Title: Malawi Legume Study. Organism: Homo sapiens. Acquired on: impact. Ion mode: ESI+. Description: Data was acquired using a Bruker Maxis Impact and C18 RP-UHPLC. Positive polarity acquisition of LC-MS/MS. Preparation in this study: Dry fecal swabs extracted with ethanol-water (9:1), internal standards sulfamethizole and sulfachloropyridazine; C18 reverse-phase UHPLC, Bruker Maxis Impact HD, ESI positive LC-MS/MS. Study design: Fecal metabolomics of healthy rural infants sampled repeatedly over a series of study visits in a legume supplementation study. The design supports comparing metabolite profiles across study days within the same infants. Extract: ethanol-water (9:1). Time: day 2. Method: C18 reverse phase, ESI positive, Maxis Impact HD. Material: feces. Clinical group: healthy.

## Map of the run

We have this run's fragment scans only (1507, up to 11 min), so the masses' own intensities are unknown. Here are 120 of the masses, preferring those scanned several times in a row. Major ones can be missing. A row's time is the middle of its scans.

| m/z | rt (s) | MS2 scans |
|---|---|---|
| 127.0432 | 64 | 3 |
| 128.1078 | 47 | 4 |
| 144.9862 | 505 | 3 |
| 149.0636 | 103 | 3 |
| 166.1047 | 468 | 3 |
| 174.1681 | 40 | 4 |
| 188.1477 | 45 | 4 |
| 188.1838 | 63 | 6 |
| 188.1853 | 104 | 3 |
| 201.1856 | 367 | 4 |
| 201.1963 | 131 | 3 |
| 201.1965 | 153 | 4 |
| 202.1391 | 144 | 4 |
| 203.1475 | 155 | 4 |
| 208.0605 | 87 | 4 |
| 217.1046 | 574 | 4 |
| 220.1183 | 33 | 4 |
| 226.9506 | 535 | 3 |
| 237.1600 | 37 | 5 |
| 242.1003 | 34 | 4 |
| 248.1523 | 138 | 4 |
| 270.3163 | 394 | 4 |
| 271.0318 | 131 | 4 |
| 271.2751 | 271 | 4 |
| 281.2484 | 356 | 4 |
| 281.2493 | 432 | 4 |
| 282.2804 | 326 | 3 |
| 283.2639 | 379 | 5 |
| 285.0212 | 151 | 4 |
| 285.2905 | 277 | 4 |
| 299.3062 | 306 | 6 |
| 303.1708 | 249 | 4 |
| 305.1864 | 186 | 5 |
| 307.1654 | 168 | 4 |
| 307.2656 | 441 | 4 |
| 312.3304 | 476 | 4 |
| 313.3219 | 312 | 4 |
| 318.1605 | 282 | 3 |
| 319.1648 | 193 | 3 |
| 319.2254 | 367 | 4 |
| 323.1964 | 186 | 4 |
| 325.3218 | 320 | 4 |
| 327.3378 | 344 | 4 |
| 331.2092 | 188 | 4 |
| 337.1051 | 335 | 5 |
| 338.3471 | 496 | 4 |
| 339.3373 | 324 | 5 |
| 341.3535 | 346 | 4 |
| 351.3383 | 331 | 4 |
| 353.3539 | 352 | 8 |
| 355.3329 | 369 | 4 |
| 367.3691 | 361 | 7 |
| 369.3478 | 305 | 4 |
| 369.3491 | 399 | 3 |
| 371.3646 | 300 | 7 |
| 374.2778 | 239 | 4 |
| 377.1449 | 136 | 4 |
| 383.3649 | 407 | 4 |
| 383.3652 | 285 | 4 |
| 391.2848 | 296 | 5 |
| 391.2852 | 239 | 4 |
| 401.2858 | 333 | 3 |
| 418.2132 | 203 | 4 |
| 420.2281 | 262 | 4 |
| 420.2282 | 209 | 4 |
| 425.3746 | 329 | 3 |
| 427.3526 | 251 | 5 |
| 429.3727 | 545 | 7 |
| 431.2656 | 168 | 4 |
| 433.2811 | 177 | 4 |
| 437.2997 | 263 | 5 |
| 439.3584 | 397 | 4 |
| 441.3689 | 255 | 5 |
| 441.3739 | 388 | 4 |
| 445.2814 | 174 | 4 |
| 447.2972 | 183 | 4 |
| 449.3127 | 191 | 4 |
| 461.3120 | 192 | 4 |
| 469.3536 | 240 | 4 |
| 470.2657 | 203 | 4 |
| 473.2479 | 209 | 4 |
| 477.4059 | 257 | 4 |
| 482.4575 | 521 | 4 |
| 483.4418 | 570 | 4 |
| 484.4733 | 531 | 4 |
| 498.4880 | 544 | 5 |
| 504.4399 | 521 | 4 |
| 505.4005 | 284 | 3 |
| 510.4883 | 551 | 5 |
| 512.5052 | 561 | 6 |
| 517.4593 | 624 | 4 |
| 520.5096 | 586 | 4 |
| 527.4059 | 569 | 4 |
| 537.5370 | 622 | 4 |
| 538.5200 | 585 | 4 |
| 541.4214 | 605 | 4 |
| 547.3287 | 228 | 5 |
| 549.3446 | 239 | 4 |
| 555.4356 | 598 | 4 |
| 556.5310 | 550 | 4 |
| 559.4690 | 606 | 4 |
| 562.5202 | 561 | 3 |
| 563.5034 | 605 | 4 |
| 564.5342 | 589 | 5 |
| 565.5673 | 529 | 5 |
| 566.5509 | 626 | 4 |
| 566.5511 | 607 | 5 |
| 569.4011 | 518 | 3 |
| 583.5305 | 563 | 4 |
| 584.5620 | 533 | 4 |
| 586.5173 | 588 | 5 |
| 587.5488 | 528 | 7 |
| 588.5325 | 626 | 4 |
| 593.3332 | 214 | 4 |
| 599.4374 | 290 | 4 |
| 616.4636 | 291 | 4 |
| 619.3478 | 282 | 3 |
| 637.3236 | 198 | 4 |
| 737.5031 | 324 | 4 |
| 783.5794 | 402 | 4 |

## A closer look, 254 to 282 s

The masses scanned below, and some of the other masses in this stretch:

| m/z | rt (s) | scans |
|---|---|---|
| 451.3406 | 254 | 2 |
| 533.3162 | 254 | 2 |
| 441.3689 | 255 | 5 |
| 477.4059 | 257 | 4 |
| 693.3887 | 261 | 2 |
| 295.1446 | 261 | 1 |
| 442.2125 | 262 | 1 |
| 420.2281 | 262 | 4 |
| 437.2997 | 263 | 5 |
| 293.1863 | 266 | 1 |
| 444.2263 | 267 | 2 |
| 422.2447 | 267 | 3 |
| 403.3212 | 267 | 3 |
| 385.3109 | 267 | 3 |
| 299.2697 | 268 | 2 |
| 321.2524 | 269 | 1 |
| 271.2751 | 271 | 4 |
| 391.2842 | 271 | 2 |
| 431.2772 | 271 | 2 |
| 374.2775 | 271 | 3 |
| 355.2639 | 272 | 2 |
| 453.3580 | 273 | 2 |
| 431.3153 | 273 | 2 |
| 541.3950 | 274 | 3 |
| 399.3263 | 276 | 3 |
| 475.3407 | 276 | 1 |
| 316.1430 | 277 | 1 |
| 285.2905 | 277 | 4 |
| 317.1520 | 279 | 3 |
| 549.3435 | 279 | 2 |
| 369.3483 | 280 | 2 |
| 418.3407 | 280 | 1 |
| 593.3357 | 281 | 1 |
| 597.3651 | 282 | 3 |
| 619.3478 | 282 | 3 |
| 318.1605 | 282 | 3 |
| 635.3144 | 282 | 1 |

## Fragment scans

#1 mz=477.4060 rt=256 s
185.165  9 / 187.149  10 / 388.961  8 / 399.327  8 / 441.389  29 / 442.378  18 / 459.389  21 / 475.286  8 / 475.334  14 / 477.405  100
Ion formula probably C29H53N2O3+. A better scan would help confirm this.

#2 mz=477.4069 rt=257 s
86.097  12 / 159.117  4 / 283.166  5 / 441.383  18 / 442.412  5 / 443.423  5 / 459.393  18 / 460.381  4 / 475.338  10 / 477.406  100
Ion formula probably C29H53N2O3+.

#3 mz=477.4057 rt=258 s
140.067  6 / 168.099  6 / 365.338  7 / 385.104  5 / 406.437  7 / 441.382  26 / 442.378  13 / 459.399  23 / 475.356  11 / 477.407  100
Ion formula probably C29H53N2O3+. A better scan would help confirm this.

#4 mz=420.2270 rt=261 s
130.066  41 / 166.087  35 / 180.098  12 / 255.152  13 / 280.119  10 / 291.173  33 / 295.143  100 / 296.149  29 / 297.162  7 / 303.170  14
Ion formula probably C25H30N3O3+. Confidence 0.61.
Peak formulas, by exact mass: 303.170 C17H23N2O3+ (C8H7N lost); 297.162 C18H21N2O2+ (C7H9NO lost); 295.143 C18H19N2O2+ (C7H11NO lost); 166.087 C9H12NO2+; 130.066 C9H8N+

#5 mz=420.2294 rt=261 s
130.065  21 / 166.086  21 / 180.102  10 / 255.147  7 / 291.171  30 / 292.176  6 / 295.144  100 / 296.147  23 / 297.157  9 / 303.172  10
Ion formula probably C25H30N3O3+. Confidence 0.61.
Peak formulas, by exact mass: 303.172 C17H23N2O3+ (C8H7N lost); 295.144 C18H19N2O2+ (C7H11NO lost); 291.171 C16H23N2O3+ (C9H7N lost); 180.102 C10H14NO2+; 166.086 C9H12NO2+; 130.065 C9H8N+

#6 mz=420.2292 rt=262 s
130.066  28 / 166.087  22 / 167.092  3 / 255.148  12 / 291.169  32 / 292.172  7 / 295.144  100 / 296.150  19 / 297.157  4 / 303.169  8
Ion formula probably C25H30N3O3+. Confidence 0.82.
Peak formulas, by exact mass: 303.169 C17H23N2O3+ (C8H7N lost); 295.144 C18H19N2O2+ (C7H11NO lost); 291.169 C16H23N2O3+ (C9H7N lost); 166.087 C9H12NO2+; 130.066 C9H8N+

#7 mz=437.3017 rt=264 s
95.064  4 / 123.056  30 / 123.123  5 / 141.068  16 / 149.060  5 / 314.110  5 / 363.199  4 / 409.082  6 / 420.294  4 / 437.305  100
Ion formula probably C27H42NaO3+. Another ion of the same compound would help confirm this.

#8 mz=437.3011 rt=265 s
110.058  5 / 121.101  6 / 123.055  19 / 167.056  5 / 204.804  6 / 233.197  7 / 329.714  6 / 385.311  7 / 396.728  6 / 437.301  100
Small ions: 121.101 C9H13+.

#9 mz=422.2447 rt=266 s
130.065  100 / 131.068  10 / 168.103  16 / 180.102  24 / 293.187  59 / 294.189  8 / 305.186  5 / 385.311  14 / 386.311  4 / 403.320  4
C25H32N3O3+; most likely C25H31N3O3 as [M+H]+. No structure assigned. Confidence 0.88.
Peak formulas, by exact mass: 305.186 C17H25N2O3+ (C8H7N lost); 293.187 C16H25N2O3+ (C9H7N lost); 180.102 C10H14NO2+; 168.103 C9H14NO2+; 130.065 C9H8N+

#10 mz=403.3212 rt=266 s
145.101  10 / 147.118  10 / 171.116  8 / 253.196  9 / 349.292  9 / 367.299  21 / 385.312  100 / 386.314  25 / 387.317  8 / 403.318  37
Tentatively CC(CCC(O)CCO)C1CCC2C3C(O)CC4CC(O)CCC4(C)C3CC(O)C12C or a related isomer (C26H46O5, [M+H-2H2O]+). Confidence 0.64. Class: Steroids and steroid derivatives.
Peak formulas, by exact mass: 403.318 C26H43O3+ precursor; 385.312 C26H41O2+ (H2O lost); 367.299 C26H39O+ (2 H2O lost); 147.118 C11H15+; 145.101 C11H13+

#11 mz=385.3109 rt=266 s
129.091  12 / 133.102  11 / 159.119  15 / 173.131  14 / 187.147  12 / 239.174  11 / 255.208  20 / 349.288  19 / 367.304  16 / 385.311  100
Ion formula probably C26H41O2+.

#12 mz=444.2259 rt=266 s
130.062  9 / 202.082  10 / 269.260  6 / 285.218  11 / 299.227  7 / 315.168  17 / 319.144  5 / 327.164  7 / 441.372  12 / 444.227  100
Appears at about the same time as scan 9, and together they fit one molecule, C25H31N3O3, as [M+H]+ there and [M+Na]+ here. So this ion is probably C25H31N3NaO3+.

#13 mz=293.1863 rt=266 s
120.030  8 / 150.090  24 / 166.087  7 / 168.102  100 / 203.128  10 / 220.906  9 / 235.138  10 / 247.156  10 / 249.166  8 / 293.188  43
C16H25N2O3+; most likely C16H24N2O3 as [M+H]+. No structure assigned. Confidence 0.82.
Peak formulas, by exact mass: 293.188 C16H25N2O3+ precursor; 247.156 C15H21NO2+•; 168.102 C9H14NO2+ (C7H11NO lost); 166.087 C9H12NO2+ (C7H13NO lost)

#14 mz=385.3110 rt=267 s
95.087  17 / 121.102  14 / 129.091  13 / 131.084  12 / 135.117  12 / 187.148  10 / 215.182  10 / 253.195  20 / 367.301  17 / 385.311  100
Ion formula probably C26H41O2+.

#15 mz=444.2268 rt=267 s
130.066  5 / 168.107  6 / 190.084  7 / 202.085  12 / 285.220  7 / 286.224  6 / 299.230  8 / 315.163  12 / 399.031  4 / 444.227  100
Comes out with scan 9, and the two masses fit one molecule, C25H31N3O3, as [M+H]+ there and [M+Na]+ here. So this ion is probably C25H31N3NaO3+.

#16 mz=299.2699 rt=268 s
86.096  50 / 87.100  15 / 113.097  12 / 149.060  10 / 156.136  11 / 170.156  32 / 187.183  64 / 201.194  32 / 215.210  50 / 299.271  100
Ion formula probably C17H35N2O2+.

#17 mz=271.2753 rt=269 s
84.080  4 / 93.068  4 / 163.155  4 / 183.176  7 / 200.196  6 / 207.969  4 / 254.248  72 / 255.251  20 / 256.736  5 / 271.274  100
Tentatively putrescine-C12:0, CCCCCCCCCCCC(=O)NCCCCN or a related isomer (C16H34N2O, [M+H]+). A better scan would help confirm this. Confidence 0.54.
Peak formulas, by exact mass: 271.274 C16H35N2O+ precursor; 254.248 C16H32NO+ (NH3 lost); 183.176 C12H23O+ (C4H12N2 lost)

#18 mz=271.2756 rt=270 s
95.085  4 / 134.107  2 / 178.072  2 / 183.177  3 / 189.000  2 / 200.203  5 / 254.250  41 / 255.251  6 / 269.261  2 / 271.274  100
Tentatively putrescine-C12:0, CCCCCCCCCCCC(=O)NCCCCN or a related isomer (C16H34N2O, [M+H]+). A better scan would help confirm this. Confidence 0.54.
Peak formulas, by exact mass: 271.274 C16H35N2O+ precursor; 254.250 C16H32NO+ (NH3 lost); 95.085 C7H11+

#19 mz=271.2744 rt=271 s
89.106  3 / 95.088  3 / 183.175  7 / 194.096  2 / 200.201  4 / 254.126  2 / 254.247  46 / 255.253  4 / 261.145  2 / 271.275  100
Tentatively putrescine-C12:0, CCCCCCCCCCCC(=O)NCCCCN or a related isomer (C16H34N2O, [M+H]+). A better scan would help confirm this. Confidence 0.54.
Peak formulas, by exact mass: 271.275 C16H35N2O+ precursor; 254.247 C16H32NO+ (NH3 lost); 200.201 C12H26NO+ (C4H9N lost); 183.175 C12H23O+ (C4H12N2 lost)

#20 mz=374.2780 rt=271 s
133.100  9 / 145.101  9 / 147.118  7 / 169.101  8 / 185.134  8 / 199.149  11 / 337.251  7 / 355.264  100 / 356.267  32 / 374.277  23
Small ions: 169.101 C13H13+, 147.118 C11H15+, 145.101 C11H13+.

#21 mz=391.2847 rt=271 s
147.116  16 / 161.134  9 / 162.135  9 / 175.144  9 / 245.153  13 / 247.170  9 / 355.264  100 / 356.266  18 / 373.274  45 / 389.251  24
Ion formula C24H39O4+; adduct and structure open. Confidence 1.00. Class: Steroids and steroid derivatives.
Peak formulas, by exact mass: 373.274 C24H37O3+ (H2O lost); 355.264 C24H35O2+ (2 H2O lost); 247.170 C16H23O2+ (C8H16O2 lost); 245.153 C16H21O2+ (C8H18O2 lost); 147.116 C11H15+

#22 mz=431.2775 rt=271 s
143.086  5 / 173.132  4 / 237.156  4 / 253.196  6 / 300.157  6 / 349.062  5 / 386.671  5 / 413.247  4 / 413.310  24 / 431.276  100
Ion formula C24H40NaO5+; adduct and structure open. A better scan would help confirm this.

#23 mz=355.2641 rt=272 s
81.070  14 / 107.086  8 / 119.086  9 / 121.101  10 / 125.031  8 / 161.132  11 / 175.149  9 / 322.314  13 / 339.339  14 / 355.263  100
Ion formula probably C24H35O2+.

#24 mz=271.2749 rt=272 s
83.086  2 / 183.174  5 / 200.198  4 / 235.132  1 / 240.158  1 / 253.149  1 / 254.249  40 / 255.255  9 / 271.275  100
Tentatively putrescine-C12:0, CCCCCCCCCCCC(=O)NCCCCN or a related isomer (C16H34N2O, [M+H]+). A better scan would help confirm this. Confidence 0.54.
Peak formulas, by exact mass: 271.275 C16H35N2O+ precursor; 254.249 C16H32NO+ (NH3 lost); 183.174 C12H23O+ (C4H12N2 lost); 83.086 C6H11+ (C10H24N2O lost)

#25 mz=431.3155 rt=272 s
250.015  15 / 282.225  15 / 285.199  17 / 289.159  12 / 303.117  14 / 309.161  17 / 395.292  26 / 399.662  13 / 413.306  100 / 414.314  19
Ion formula probably C27H43O4+.

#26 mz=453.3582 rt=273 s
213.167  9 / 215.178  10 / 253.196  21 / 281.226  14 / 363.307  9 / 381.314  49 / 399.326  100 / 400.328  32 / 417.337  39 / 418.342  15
Ion formula C27H49O5+; adduct and structure open. Confidence 0.97. Class: Steroids and steroid derivatives. A better scan would help confirm this.
Candidates for C27H48O5 [M+H]+, with the chance of each: 5b-Cholestane-3a,7a,12a,23R,25-pentol, CC(CC(O)CC(C)(C)O)C1CCC2C3C(O)CC4CC(O)CCC4(C)C3CC(O)C12C (12%); CC(CO)CC(O)CC(C)C1CCC2C3C(O)CC4CC(O)CCC4(C)C3CC(O)C12C (3%); none of these (85%)
Peak formulas, by exact mass: 417.337 C27H45O3+ (2 H2O lost); 399.326 C27H43O2+ (3 H2O lost); 381.314 C27H41O+; 363.307 C27H39+

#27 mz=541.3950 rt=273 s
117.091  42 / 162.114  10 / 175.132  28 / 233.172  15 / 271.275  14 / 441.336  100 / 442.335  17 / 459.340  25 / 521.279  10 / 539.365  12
Ion formula C27H57O10+; adduct and structure open. A better scan would help confirm this. Much of the strong signal is not assigned to this ion.

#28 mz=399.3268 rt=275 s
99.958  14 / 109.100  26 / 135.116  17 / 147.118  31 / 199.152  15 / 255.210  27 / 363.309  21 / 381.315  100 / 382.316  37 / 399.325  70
Ion formula C27H43O2+; adduct and structure open.

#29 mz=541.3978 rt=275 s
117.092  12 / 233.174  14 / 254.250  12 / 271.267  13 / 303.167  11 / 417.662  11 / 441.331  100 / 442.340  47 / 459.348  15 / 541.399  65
Ion formula probably C27H57O10+. A better scan would help confirm this. Much of the strong signal is not assigned to this ion.

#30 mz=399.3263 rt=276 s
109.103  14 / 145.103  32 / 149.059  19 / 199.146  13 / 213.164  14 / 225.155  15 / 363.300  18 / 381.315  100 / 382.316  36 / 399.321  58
Losses from the precursor: H2O to 381.315.

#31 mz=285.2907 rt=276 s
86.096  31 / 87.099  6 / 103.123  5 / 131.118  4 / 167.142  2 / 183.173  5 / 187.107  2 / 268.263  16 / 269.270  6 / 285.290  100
C17H37N2O+; most likely C17H36N2O as [M+H]+. No structure assigned. A better scan would help confirm this. Confidence 0.84.
Peak formulas, by exact mass: 285.290 C17H37N2O+ precursor; 268.263 C17H34NO+ (NH3 lost); 131.118 C6H15N2O+ (C11H22 lost); 103.123 C5H15N2+ (C12H22O lost); 86.096 C5H12N+ (C12H25NO lost)

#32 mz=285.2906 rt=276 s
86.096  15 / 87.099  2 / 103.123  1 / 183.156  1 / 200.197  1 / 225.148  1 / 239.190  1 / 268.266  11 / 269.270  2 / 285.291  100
C17H37N2O+; most likely C17H36N2O as [M+H]+. No structure assigned. Confidence 0.90.
Peak formulas, by exact mass: 285.291 C17H37N2O+ precursor; 268.266 C17H34NO+ (NH3 lost); 103.123 C5H15N2+ (C12H22O lost); 86.096 C5H12N+ (C12H25NO lost)

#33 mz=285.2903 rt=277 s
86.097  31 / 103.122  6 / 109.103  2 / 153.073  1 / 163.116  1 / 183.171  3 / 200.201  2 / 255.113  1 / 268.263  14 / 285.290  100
C17H37N2O+; most likely C17H36N2O as [M+H]+. No structure assigned. A better scan would help confirm this. Confidence 0.84.
Peak formulas, by exact mass: 285.290 C17H37N2O+ precursor; 268.263 C17H34NO+ (NH3 lost); 200.201 C12H26NO+ (C5H11N lost); 86.097 C5H12N+ (C12H25NO lost)

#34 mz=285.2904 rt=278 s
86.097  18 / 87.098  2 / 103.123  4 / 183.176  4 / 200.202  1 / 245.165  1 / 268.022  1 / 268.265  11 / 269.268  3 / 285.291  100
C17H37N2O+; most likely C17H36N2O as [M+H]+. No structure assigned. A better scan would help confirm this. Confidence 0.84.
Peak formulas, by exact mass: 285.291 C17H37N2O+ precursor; 268.265 C17H34NO+ (NH3 lost); 200.202 C12H26NO+ (C5H11N lost); 103.123 C5H15N2+ (C12H22O lost); 86.097 C5H12N+ (C12H25NO lost)

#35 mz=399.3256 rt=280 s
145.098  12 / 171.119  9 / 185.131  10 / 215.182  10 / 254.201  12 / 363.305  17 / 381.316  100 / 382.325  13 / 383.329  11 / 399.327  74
Ion formula C27H43O2+; adduct and structure open. Confidence 0.96. Class: Steroids and steroid derivatives.
Candidates for C27H44O3 [M+H-H2O]+, with the chance of each: epoxy-7alpha-hydroxycholesterol, CC(CCC1OC1(C)C)C1CCC2C3C(O)C=C4CC(O)CCC4(C)C3CCC12C (19%); Calcitriol, C=C1C(=CC=C2CCCC3(C)C2CCC3C(C)CCCC(C)(C)O)CC(O)CC1O (19%); Tacalcitol, C=C1C(=CC=C2CCCC3(C)C2CCC3C(C)CCC(O)C(C)C)CC(O)CC1O (6%); none of these (56%)
Peak formulas, by exact mass: 399.327 C27H43O2+ precursor; 382.325 C27H42O+•; 381.316 C27H41O+ (H2O lost); 363.305 C27H39+ (2 H2O lost)

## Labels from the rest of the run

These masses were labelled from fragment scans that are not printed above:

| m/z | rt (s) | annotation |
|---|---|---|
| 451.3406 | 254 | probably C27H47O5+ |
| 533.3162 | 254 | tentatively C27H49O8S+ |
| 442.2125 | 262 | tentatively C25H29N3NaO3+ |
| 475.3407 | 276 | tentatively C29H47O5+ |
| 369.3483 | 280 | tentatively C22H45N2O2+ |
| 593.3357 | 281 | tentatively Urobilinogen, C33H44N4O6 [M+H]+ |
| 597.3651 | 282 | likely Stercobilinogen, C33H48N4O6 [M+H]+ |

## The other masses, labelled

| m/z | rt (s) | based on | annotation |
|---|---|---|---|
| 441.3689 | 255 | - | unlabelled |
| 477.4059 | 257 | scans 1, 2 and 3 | tentatively C29H53N2O3+ |
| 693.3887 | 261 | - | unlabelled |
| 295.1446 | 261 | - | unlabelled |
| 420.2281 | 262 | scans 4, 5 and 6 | tentatively C25H30N3O3+ |
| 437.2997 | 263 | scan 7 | tentatively C27H42NaO3+ |
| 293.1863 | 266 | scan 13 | probably C16H24N2O3 [M+H]+ |
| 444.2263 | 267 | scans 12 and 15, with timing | probably [M+Na]+ of the molecule that gives 422.2447 (C25H31N3O3) |
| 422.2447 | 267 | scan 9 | probably C25H31N3O3 [M+H]+ |
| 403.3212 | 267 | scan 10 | tentatively CC(CCC(O)CCO)C1CCC2C3C(O)CC4CC(O)CCC4(C)C3CC(O)C12C or an isomer, C26H46O5 [M+H-2H2O]+ |
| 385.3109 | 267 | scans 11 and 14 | tentatively C26H41O2+ |
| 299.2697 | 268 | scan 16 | tentatively C17H35N2O2+ |
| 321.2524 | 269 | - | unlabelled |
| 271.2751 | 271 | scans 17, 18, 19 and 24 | tentatively putrescine-C12:0 or an isomer, C16H34N2O [M+H]+ |
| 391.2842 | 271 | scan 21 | C24H39O4+ |
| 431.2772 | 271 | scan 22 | probably C24H40NaO5+ |
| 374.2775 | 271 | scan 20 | unlabelled |
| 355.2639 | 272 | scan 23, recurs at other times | tentatively C24H35O2+ (perhaps background, or a peak's tail) |
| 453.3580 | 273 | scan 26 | probably C27H49O5+ |
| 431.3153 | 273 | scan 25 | tentatively C27H43O4+ |
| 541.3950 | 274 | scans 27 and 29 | probably C27H57O10+ (the spectrum may be mixed) |
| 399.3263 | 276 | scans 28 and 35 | probably C27H43O2+ |
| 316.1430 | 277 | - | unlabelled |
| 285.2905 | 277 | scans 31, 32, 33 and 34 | probably C17H36N2O [M+H]+ |
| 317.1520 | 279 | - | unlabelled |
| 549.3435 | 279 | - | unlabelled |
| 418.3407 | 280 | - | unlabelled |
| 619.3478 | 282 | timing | probably [M+Na]+ of the molecule that gives 597.3651 (likely Stercobilinogen) |
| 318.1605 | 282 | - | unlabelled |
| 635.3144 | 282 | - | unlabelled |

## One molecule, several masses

- At 267 s, 2 masses probably come from one molecule, C25H31N3O3: 422.2447 [M+H]+ and 444.2263 [M+Na]+.
- At 282 s, 2 masses probably come from one molecule, likely Stercobilinogen (C33H48N4O6): 597.3651 [M+H]+ and 619.3478 [M+Na]+.